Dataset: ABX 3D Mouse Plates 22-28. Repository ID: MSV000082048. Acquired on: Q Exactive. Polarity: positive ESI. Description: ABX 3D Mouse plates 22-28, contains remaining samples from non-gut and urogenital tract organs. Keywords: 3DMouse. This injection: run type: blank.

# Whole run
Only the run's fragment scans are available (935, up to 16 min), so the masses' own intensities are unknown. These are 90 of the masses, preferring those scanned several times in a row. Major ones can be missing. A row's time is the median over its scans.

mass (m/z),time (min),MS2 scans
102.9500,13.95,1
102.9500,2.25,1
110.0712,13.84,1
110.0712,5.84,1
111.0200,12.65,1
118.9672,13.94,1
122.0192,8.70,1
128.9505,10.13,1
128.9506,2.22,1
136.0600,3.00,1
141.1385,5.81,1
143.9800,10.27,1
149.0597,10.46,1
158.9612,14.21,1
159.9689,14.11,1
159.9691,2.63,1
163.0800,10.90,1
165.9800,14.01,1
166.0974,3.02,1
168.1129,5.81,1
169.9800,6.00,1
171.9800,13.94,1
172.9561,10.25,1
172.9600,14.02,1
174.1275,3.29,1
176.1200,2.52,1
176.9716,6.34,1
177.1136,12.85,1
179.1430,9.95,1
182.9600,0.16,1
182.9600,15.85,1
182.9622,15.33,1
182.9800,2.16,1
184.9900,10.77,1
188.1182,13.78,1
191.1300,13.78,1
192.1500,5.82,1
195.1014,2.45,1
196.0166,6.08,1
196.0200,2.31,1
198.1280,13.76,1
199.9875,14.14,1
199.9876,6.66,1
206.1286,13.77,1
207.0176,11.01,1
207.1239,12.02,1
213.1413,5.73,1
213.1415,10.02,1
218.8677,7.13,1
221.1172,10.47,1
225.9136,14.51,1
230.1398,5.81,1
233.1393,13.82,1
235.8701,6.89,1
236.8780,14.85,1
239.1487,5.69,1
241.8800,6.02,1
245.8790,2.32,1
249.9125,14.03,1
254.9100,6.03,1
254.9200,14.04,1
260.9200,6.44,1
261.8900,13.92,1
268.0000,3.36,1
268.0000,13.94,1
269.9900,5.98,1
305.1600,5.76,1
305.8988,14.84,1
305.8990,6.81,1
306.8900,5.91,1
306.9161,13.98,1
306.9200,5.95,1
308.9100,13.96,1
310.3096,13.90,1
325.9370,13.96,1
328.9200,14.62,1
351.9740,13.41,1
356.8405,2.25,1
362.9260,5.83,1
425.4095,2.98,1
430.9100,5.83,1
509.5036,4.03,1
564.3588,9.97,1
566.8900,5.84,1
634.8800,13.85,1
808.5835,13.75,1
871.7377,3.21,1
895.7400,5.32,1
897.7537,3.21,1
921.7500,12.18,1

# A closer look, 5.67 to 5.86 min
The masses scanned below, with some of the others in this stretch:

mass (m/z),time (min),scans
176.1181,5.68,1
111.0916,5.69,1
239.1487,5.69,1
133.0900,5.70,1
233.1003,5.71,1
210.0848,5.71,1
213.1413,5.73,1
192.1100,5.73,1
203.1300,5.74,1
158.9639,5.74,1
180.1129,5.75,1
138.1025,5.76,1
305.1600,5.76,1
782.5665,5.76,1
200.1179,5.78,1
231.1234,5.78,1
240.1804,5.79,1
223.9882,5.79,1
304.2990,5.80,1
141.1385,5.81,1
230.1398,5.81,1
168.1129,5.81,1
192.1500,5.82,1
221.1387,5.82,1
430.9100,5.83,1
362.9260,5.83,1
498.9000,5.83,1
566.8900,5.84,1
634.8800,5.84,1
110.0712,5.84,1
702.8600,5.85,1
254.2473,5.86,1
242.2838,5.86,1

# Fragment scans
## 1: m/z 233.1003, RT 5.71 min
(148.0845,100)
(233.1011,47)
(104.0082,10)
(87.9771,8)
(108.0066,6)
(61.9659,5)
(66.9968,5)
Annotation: Best ion formula, uncertain: C9H14N4NaO2+. Another ion of the same compound would help confirm this.
Peak formulas, by exact mass: 233.1011: precursor | 148.0845: C6H11N3Na+ (C3H3NO2 lost)

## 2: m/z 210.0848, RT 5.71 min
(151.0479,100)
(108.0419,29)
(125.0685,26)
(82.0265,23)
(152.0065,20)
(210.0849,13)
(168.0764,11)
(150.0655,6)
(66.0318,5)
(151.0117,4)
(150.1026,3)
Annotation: Ion C7H13N3NaO3+, likely [M+Na]+ of C7H13N3O3; structure open.
Candidates for C7H13N3O3 [M+Na]+, with the chance of each: CC(=O)NC(=O)NC(C)NC(C)=O (in silico) 0.17 | none of these 0.83
Peak formulas, by exact mass: 210.0849: precursor | 168.0764: C7H10N3O2+ | 152.0065: C3H3N3NaO3+ (C4H10 lost) | 151.0479: C5H8N2NaO2+ (C2H5NO lost) | 150.0655: C7H8N3O+ | 125.0685: C4H10N2NaO+ (C3H3NO2 lost) | 108.0419: C4H7NNaO+ (C3H6N2O2 lost) | 82.0265: C2H5NNaO+ (C5H8N2O2 lost) | 66.0318: C2H5NNa+ (C5H8N2O3 lost)

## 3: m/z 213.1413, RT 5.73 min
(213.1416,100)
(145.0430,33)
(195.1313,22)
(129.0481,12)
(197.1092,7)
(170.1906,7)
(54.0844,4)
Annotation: Losses from the precursor: H2O to 195.1313. Formula: undetermined. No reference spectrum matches.

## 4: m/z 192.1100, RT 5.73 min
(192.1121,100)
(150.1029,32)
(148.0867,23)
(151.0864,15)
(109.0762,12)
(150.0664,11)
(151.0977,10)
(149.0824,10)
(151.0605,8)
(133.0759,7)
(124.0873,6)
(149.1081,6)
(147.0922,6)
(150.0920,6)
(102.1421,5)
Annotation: Formula: undetermined. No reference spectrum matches.

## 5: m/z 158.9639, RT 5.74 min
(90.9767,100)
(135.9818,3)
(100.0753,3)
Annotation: Likely salt cluster ion.

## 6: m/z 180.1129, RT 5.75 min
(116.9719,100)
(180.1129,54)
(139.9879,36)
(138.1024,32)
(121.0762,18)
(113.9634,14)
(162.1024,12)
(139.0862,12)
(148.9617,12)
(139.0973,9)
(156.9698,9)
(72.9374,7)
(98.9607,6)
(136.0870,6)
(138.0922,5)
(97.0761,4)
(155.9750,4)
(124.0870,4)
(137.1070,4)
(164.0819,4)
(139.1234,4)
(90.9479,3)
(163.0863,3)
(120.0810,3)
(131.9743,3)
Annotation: Best ion formula, uncertain: C9H14N3O+. A better scan would help confirm this.

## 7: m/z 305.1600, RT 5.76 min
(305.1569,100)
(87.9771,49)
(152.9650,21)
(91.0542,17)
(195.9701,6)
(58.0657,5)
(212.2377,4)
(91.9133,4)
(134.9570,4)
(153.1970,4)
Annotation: Formula: undetermined. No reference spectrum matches.

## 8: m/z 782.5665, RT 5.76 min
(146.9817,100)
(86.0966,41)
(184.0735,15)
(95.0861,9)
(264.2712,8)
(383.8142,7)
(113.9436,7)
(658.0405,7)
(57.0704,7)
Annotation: Best ion formula, uncertain: C42H82NNaO8P+.
Peak formulas, by exact mass: 146.9817: C2H5NaO4P+ | 95.0861: C7H11+ | 86.0966: C5H12N+ | 57.0704: C4H9+

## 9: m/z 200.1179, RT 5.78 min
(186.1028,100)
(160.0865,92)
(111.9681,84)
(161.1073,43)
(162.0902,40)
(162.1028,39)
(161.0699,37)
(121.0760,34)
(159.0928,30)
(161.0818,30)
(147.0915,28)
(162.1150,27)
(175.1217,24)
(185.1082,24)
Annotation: Formula: undetermined. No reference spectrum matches.

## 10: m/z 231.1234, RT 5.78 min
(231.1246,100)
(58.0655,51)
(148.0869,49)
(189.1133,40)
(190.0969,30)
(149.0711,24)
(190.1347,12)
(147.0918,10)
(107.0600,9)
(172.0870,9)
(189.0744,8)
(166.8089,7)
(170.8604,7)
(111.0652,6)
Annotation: Best ion formula, uncertain: C12H15N4O+.
Peak formulas, by exact mass: 231.1246: precursor | 190.0969: C10H12N3O+ (C2H3N lost) | 189.1133: C10H13N4+ (C2H2O lost) | 172.0870: C10H10N3+ (C2H5NO lost) | 149.0711: C8H9N2O+ (C4H6N2 lost) | 148.0869: C8H10N3+ (C4H5NO lost) | 147.0918: C9H11N2+ (C3H4N2O lost) | 107.0600: C6H7N2+ (C6H8N2O lost) | 58.0655: C3H8N+ (C9H7N3O lost)

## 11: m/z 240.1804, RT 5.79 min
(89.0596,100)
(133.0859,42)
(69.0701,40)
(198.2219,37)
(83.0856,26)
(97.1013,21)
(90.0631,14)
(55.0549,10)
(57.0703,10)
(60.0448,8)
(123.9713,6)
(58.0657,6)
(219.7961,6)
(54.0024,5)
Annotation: Ion C10H26NO5+, likely [M+NH4]+ of C10H22O5; structure open.
Candidates for C10H22O5 [M+NH4]+, with the chance of each: 3,6,9,12-Tetraoxatetradecan-1-ol, CCOCCOCCOCCOCCO 0.37 | none of these 0.63
Peak formulas, by exact mass: 97.1013: C7H13+ | 89.0596: C4H9O2+ | 83.0856: C6H11+ | 69.0701: C5H9+ | 57.0703: C4H9+ | 55.0549: C4H7+

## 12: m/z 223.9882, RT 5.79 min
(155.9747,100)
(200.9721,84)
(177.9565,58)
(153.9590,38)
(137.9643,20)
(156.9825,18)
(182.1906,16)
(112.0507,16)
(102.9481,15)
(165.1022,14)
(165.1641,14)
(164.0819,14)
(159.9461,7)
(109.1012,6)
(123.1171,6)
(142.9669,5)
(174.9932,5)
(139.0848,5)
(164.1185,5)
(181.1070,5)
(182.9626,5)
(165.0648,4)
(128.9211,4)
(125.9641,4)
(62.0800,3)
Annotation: Likely inorganic or metal-containing ion.

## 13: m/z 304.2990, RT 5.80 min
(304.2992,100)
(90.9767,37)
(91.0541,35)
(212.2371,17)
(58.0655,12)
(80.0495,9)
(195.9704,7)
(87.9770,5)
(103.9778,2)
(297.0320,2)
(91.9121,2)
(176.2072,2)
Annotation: The ion is C21H38N+.
Peak formulas, by exact mass: 304.2992: precursor | 212.2371: C14H30N+ (C7H8 lost) | 91.0541: C7H7+ | 80.0495: C5H6N+ | 58.0655: C3H8N+

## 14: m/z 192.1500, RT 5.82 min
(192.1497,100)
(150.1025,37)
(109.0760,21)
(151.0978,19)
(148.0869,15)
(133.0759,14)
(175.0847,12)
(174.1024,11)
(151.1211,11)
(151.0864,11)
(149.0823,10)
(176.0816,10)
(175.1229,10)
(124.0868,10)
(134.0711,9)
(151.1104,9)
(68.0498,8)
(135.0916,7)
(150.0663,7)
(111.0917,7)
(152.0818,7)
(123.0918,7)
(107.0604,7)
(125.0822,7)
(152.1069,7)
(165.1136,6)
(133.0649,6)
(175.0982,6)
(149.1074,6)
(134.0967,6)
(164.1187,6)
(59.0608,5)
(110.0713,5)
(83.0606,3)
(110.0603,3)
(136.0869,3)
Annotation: Losses from the precursor: NH3 to 175.1229, C3H6 to 150.1025, C3H9N to 133.0759, C5H8 to 124.0868. Formula: undetermined. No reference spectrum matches.

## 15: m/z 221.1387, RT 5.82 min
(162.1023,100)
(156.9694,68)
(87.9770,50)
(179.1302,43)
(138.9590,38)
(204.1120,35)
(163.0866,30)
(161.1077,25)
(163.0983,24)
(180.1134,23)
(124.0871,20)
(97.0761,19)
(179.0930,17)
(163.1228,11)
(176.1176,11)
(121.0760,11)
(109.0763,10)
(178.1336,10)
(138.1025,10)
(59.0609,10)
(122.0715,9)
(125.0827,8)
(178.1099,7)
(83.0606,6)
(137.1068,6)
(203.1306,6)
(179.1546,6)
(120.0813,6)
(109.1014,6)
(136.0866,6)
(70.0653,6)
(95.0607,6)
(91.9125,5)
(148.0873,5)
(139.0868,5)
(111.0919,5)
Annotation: Losses from the precursor: NH3 to 204.1120, C3H6 to 179.0930, CH3NO to 176.1176. Formula: undetermined. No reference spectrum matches.

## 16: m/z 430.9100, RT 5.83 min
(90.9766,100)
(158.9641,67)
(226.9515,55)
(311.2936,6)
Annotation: Likely salt cluster ion.

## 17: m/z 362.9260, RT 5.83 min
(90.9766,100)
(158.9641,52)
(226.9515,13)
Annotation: Likely salt cluster ion.

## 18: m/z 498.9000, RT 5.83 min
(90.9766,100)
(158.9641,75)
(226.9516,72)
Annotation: Likely salt cluster ion.

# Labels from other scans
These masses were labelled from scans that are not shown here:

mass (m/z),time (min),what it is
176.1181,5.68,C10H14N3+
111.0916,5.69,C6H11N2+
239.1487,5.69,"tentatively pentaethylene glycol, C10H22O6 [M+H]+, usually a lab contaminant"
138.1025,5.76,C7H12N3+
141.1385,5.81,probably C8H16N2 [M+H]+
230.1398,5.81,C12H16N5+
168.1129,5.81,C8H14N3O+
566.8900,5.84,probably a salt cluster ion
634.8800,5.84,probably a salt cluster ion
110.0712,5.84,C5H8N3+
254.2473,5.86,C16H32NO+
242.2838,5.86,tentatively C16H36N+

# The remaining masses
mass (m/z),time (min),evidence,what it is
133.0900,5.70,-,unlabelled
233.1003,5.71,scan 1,tentatively C9H14N4NaO2+
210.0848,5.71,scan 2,probably C7H13N3O3 [M+Na]+
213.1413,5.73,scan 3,unlabelled
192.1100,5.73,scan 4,unlabelled
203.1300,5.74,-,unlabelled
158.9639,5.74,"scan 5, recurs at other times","probably a salt cluster ion (perhaps background, or a peak's tail)"
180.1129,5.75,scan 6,tentatively C9H14N3O+
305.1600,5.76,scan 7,unlabelled
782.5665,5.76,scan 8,tentatively C42H82NNaO8P+
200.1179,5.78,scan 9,unlabelled
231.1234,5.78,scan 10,tentatively C12H15N4O+
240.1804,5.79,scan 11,probably C10H22O5 [M+NH4]+
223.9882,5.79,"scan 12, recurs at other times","probably an inorganic or metal-containing ion (perhaps background, or a peak's tail)"
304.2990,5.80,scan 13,C21H38N+
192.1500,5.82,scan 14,unlabelled
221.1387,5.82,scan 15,unlabelled
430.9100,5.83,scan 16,probably a salt cluster ion
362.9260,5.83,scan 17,probably a salt cluster ion
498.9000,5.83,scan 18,probably a salt cluster ion
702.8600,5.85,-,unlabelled